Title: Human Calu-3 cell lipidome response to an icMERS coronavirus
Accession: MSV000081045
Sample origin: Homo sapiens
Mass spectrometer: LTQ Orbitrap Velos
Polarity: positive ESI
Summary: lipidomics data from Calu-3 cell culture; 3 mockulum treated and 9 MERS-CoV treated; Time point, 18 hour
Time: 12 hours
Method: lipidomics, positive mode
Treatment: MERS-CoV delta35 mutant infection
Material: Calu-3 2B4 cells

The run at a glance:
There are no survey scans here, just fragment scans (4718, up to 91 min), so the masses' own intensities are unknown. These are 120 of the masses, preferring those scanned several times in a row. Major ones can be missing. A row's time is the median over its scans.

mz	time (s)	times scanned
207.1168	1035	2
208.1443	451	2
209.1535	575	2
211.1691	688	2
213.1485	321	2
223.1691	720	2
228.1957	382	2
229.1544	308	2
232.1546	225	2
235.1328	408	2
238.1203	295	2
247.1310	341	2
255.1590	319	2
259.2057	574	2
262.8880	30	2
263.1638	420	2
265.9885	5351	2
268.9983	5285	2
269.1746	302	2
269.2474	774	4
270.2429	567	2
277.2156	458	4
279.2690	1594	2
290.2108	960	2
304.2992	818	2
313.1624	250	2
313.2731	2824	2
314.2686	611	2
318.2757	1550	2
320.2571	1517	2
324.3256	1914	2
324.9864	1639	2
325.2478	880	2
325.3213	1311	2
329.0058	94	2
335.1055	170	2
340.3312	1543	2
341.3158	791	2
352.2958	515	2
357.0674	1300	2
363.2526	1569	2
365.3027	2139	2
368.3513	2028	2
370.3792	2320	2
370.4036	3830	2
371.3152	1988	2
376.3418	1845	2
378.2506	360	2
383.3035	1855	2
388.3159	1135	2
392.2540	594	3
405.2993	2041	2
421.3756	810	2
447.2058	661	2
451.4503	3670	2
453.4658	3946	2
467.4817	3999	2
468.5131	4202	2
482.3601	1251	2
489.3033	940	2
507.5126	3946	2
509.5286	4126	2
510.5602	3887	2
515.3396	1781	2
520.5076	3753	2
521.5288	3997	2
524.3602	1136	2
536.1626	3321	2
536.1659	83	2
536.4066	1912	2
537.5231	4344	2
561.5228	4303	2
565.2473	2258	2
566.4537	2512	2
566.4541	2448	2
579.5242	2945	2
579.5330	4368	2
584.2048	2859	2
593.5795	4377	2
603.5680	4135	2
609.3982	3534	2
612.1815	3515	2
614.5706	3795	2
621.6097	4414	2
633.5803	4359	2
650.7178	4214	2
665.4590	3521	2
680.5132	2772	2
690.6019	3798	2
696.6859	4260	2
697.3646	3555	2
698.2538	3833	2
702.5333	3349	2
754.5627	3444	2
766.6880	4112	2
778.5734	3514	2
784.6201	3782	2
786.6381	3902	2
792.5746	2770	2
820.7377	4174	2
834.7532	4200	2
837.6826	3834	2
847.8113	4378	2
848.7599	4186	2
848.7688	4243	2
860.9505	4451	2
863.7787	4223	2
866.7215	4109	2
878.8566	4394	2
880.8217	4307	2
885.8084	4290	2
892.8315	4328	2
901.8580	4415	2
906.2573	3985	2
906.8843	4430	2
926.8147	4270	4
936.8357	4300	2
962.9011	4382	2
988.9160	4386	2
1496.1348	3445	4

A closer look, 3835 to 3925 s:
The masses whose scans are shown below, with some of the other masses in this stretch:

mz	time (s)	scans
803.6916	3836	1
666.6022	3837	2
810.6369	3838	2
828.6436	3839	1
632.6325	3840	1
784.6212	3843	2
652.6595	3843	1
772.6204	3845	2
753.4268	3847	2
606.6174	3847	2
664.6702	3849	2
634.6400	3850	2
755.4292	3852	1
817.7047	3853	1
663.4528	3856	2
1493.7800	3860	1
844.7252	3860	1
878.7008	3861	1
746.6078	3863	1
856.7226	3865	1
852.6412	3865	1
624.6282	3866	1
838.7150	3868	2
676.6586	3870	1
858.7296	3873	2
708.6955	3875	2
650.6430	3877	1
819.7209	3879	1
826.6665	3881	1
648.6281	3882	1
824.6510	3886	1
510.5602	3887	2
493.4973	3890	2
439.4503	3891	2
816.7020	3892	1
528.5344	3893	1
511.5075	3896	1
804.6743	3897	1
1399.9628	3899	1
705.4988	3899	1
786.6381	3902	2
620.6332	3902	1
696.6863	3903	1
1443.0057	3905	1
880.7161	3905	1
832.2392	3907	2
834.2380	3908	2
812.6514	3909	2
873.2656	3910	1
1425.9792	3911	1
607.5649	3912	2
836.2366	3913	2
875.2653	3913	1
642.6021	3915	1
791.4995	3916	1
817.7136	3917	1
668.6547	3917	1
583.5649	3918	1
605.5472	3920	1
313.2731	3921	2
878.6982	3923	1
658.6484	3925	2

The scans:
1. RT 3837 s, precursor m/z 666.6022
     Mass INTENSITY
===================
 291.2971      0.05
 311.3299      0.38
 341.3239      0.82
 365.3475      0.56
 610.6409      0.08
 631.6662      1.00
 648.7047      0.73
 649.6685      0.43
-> The ion is C41H80NO5+. A better scan would help confirm this. Some main peaks are unassigned, so the spectrum may be mixed.

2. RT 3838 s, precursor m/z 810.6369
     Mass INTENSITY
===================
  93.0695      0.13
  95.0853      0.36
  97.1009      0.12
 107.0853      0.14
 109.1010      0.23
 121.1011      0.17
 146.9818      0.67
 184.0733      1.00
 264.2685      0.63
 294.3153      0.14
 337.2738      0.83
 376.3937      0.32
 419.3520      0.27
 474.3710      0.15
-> Ion formula probably C47H89NO7P+. Estimated probability 0.59.
Peak assignments:
  93.0695 C7H9+
  95.0853 C7H11+
  97.1009 C7H13+
  107.0853 C8H11+
  109.1010 C8H13+
  121.1011 C9H13+
  184.0733 C5H15NO4P+
  264.2685 C18H34N+
  294.3153 C20H40N+
  337.2738 C21H37O3+
  376.3937 C26H50N+
  419.3520 C27H47O3+
  474.3710 C26H53NO4P+

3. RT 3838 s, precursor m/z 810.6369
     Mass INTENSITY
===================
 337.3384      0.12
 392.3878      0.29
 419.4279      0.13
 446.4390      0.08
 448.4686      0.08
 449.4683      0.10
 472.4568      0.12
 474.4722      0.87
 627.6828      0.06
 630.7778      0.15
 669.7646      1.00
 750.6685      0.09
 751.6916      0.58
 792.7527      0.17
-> Ion formula probably C47H89NO7P+. Some main peaks are unassigned, so the spectrum may be mixed.

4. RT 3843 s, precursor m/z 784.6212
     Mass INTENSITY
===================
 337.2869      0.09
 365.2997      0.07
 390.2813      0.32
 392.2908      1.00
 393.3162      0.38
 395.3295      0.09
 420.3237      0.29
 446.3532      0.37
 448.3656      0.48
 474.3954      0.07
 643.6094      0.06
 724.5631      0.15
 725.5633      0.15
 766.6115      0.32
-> Probably PE O-40:3, C45H86NO7P, as [M+H]+. Estimated probability 0.74.
Peak assignments:
  337.2869 C18H42O3P+
  392.2908 C20H43NO4P+
  393.3162 C28H41O+
  420.3237 C22H47NO4P+
  474.3954 C30H52NO3+
  724.5631 C42H79NO6P+ loss of C3H8O
  766.6115 C45H85NO6P+ loss of H2O

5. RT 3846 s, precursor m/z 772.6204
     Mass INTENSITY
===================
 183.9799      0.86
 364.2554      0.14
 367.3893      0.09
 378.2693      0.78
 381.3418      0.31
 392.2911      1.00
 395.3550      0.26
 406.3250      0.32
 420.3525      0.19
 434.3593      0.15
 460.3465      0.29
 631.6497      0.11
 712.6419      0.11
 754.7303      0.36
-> Ion formula probably C44H87NO7P+. Estimated probability 0.74. Class: Glycerophospholipids.
Peak assignments:
  392.2911 C20H43NO4P+
  395.3550 C28H45N+•

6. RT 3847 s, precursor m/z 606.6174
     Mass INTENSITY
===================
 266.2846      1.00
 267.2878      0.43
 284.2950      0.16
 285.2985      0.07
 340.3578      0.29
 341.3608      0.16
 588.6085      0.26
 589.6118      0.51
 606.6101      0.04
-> Ion C40H80NO2+, likely [M+H]+ of C40H79NO2; structure open. Estimated probability 0.89.
Peak assignments:
  266.2846 C18H36N+
  284.2950 C18H38NO+
  340.3578 C22H46NO+
  588.6085 C40H78NO+ loss of H2O

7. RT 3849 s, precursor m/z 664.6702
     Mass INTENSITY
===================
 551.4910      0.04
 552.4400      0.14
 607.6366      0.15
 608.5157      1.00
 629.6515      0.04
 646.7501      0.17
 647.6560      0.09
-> Reads as inorganic or metal-containing ion. Estimated probability 0.65.

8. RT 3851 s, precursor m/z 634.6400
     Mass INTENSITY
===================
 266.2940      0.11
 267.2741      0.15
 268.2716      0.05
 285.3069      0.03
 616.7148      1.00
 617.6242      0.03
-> Ion formula probably C42H82NO2+. What was isolated is the M+2 isotope of that ion.

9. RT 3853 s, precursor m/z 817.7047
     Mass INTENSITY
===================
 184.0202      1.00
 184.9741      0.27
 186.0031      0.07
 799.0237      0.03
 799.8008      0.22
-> Ion formula probably C47H96N2O6P+. What was isolated is the M+2 isotope of that ion.

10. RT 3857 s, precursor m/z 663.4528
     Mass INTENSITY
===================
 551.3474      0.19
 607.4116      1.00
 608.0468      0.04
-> The ion is C42H64O4P+. A better scan would help confirm this.

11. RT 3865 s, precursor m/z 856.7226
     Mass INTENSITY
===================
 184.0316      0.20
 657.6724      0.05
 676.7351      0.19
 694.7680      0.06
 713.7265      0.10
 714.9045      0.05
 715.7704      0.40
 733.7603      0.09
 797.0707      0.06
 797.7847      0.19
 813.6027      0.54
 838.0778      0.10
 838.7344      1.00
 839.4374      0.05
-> Ion formula probably C50H98NO9+. A better scan would help confirm this. Some main peaks are unassigned, so the spectrum may be mixed.

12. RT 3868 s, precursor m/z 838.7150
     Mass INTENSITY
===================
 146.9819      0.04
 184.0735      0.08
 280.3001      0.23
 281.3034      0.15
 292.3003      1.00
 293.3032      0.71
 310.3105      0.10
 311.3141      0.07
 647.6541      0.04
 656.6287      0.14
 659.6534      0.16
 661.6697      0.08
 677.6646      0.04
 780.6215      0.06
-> A weak lead: HexCer 44:2;O2, C50H95NO8, [M+H]+. Estimated probability 0.58.
Peak assignments:
  280.3001 C19H38N+
  292.3003 C20H38N+
  310.3105 C20H40NO+

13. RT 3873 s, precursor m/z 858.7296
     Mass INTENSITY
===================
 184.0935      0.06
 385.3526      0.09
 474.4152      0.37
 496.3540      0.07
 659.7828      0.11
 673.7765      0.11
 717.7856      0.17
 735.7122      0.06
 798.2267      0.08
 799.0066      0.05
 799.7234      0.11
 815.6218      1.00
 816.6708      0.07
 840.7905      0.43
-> Ion formula probably C50H98NO9+. What was isolated is the M+2 isotope of that ion.

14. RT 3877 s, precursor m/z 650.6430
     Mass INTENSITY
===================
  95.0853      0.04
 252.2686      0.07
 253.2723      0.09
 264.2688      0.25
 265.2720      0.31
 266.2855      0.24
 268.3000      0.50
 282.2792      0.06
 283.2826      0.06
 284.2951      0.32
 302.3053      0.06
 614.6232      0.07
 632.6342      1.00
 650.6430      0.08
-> A weak lead: Cer 42:1;O2, C42H83NO3, [M+H]+. Estimated probability 0.64.
Peak assignments:
  252.2686 C17H34N+
  264.2688 C18H34N+
  268.3000 C18H38N+
  282.2792 C18H36NO+
  284.2951 C18H38NO+
  302.3053 C18H40NO2+
  614.6232 C42H80NO+ loss of 2 H2O
  632.6342 C42H82NO2+ loss of H2O
  650.6430 C42H84NO3+ precursor

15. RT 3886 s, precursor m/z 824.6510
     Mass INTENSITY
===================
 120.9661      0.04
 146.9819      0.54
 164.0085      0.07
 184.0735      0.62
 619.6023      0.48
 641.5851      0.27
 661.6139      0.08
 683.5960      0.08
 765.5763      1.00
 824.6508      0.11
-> Ion formula probably C46H92NNaO7P+. Estimated probability 0.64. Class: Glycerophospholipids.
Peak assignments:
  146.9819 C2H5NaO4P+
  164.0085 C2H8NNaO4P+
  661.6139 C43H81O4+
  765.5763 C43H83NaO7P+ loss of C3H9N
  824.6508 C46H92NNaO7P+ precursor

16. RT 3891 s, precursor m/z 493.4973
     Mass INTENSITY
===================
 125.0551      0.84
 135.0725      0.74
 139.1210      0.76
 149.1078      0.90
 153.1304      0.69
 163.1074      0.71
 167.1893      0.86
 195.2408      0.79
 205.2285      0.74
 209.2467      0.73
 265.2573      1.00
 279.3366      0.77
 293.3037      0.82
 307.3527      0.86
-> Ion formula probably C33H65O2+. A better scan would help confirm this. Some main peaks are unassigned, so the spectrum may be mixed.

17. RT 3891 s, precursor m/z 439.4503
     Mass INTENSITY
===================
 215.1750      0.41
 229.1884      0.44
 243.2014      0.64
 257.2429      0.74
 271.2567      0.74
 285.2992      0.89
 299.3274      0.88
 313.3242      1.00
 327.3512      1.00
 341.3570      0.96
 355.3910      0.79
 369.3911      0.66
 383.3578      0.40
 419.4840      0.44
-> Ion formula probably C29H59O2+. A better scan would help confirm this. Some main peaks are unassigned, so the spectrum may be mixed.

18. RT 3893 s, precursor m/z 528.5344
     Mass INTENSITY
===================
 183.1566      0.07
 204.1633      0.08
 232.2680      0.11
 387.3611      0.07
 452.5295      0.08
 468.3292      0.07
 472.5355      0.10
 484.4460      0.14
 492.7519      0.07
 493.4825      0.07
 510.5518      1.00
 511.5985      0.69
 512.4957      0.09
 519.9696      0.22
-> Ion formula probably C33H70NO3+. A better scan would help confirm this. Some main peaks are unassigned, so the spectrum may be mixed.

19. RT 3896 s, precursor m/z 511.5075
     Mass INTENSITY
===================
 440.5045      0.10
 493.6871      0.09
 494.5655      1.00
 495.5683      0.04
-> The ion is C33H67O3+. A better scan would help confirm this. Some main peaks are unassigned, so the spectrum may be mixed.

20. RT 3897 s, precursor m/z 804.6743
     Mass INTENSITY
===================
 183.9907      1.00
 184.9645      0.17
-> Ion formula probably C46H93NO7P+. What was isolated is the M+2 isotope of that ion.

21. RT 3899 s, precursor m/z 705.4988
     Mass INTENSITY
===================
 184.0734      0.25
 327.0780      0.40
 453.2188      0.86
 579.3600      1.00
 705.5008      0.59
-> Ion formula probably C45H70O4P+. A better scan would help confirm this. Estimated probability 0.71.
Peak assignments:
  327.0780 C18H16O4P+
  453.2188 C27H34O4P+
  579.3600 C36H52O4P+
  705.5008 C45H70O4P+ precursor
Ranked candidates for C45H69O4P [M+H]+:
  tris(4-nonylphenyl) phosphate, CCCCCCCCCc1ccc(OP(=O)(Oc2ccc(CCCCCCCCC)cc2)Oc2ccc(CCCCCCCCC)cc2)cc1, p=5%
  tris(2-nonylphenyl) phosphate, CCCCCCCCCc1ccccc1OP(=O)(Oc1ccccc1CCCCCCCCC)Oc1ccccc1CCCCCCCCC, p=5%
  other, p=90%

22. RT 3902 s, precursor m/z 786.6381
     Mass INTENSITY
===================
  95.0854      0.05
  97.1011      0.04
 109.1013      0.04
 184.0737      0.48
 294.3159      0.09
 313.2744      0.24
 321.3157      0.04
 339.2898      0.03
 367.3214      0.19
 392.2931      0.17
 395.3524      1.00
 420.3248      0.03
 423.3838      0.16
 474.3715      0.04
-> A weak lead: PE O-40:2, C45H88NO7P, [M+H]+. Estimated probability 0.55.
Peak assignments:
  95.0854 C7H11+
  184.0737 C5H15NO4P+
  294.3159 C20H40N+
  313.2744 C19H37O3+
  321.3157 C22H41O+
  367.3214 C23H43O3+
  395.3524 C25H47O3+
  423.3838 C27H51O3+
  474.3715 C26H53NO4P+

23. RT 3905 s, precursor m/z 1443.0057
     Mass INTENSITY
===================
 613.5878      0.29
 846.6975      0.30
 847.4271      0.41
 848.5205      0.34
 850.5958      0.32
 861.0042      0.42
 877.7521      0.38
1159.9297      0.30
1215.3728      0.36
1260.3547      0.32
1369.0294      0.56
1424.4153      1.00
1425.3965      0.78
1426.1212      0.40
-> Ion formula probably C79H146NO17P2+. Some main peaks are unassigned, so the spectrum may be mixed.

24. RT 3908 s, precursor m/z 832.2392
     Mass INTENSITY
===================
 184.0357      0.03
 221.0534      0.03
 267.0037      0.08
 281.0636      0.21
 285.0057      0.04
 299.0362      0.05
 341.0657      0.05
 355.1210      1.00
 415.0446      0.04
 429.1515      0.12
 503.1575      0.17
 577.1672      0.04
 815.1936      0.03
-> Reads as siloxane background ion. A better scan would help confirm this. Estimated probability 0.93.

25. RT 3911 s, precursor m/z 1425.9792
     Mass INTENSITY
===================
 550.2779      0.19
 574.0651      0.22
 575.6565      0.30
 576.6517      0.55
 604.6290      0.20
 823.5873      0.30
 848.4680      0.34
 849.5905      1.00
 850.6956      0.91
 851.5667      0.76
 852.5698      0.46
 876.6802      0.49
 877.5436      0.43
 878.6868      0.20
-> Ion formula probably C79H143O17P2+. This ion alone may not settle the call. Some main peaks are unassigned, so the spectrum may be mixed.

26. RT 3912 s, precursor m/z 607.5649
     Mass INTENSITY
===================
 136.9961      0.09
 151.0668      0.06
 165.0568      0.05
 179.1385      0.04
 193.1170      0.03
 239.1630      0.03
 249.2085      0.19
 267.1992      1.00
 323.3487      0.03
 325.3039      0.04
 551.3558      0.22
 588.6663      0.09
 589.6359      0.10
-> The ion is C39H75O4+. A better scan would help confirm this.

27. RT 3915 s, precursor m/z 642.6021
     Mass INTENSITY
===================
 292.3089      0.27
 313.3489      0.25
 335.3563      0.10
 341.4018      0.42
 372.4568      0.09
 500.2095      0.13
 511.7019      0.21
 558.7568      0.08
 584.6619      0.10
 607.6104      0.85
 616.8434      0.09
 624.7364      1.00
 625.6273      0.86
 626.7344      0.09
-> Ion formula probably C39H80NO5+.

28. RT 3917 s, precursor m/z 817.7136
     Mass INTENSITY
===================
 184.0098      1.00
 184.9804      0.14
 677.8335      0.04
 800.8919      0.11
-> Ion formula probably C47H98N2O6P+. A better scan would help confirm this.

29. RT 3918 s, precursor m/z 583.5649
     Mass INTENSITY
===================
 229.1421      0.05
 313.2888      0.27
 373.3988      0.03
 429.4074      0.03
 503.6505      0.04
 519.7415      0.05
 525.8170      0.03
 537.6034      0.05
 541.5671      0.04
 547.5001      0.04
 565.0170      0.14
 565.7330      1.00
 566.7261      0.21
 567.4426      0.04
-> Ion formula probably C37H75O4+. A better scan would help confirm this.

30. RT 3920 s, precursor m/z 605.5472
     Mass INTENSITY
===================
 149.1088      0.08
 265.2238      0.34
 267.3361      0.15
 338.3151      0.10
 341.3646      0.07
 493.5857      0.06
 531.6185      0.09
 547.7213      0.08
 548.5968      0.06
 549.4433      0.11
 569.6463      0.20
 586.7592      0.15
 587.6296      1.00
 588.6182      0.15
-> Ion formula probably C39H73O4+. A better scan would help confirm this.

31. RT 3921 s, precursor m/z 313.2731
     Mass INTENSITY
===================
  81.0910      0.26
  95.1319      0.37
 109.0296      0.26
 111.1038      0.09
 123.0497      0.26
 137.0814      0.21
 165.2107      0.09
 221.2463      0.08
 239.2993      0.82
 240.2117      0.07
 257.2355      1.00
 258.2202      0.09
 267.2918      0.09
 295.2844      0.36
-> The ion is C19H37O3+. A better scan would help confirm this. Some main peaks are unassigned, so the spectrum may be mixed.

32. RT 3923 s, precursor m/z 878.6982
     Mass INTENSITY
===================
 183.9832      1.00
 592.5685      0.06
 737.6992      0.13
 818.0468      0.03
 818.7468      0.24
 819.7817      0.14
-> Ion formula probably C52H97NO7P+. A better scan would help confirm this. Some main peaks are unassigned, so the spectrum may be mixed.

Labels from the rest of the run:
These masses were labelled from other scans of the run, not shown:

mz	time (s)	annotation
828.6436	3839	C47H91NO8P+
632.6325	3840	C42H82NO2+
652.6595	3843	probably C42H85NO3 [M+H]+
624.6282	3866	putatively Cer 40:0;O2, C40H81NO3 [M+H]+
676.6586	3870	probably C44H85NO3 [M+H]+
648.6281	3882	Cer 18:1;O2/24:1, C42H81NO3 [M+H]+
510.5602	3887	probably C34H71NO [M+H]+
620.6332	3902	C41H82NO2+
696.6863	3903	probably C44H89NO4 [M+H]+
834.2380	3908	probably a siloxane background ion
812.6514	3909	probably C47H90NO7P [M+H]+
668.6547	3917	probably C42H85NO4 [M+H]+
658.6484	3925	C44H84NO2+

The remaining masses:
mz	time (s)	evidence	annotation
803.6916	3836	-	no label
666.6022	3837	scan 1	probably C41H80NO5+ (the spectrum may be mixed)
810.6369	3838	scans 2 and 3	tentatively C47H89NO7P+
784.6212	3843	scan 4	likely PE O-40:3, C45H86NO7P [M+H]+
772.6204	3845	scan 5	tentatively C44H87NO7P+
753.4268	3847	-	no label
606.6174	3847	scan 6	probably C40H79NO2 [M+H]+
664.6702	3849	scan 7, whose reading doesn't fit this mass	no label
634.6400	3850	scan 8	perhaps an isotope peak of C42H82NO2+
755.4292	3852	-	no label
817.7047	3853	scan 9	perhaps an isotope peak of C47H96N2O6P+
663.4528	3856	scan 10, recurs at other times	probably C42H64O4P+ (perhaps background, or a peak's tail)
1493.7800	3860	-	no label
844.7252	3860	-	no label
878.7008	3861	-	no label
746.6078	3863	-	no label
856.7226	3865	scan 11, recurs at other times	tentatively C50H98NO9+ (the spectrum may be mixed) (perhaps background, or a peak's tail)
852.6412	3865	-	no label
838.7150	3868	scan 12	tentatively HexCer 44:2;O2, C50H95NO8 [M+H]+
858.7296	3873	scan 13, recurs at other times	perhaps an isotope peak of C50H98NO9+ (perhaps background, or a peak's tail)
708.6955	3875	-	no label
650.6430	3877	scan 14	tentatively Cer 42:1;O2, C42H83NO3 [M+H]+
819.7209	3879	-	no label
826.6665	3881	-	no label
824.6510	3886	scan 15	tentatively C46H92NNaO7P+
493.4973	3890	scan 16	tentatively C33H65O2+ (the spectrum may be mixed)
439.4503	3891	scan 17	tentatively C29H59O2+ (the spectrum may be mixed)
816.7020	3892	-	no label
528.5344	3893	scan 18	tentatively C33H70NO3+ (the spectrum may be mixed)
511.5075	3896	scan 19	probably C33H67O3+ (the spectrum may be mixed)
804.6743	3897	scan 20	perhaps an isotope peak of C46H93NO7P+
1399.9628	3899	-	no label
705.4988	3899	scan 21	tentatively C45H70O4P+
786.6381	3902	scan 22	tentatively PE O-40:2, C45H88NO7P [M+H]+
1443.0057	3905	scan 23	tentatively C79H146NO17P2+ (the spectrum may be mixed)
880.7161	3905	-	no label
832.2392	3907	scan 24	probably a siloxane background ion
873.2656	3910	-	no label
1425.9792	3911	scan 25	tentatively C79H143O17P2+ (the spectrum may be mixed)
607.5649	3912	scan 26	probably C39H75O4+
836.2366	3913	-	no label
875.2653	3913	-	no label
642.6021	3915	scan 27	tentatively C39H80NO5+
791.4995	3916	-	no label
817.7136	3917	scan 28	tentatively C47H98N2O6P+
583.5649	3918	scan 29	tentatively C37H75O4+
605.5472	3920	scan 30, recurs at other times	tentatively C39H73O4+ (perhaps background, or a peak's tail)
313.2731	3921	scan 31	probably C19H37O3+ (the spectrum may be mixed)
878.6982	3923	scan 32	tentatively C52H97NO7P+ (the spectrum may be mixed)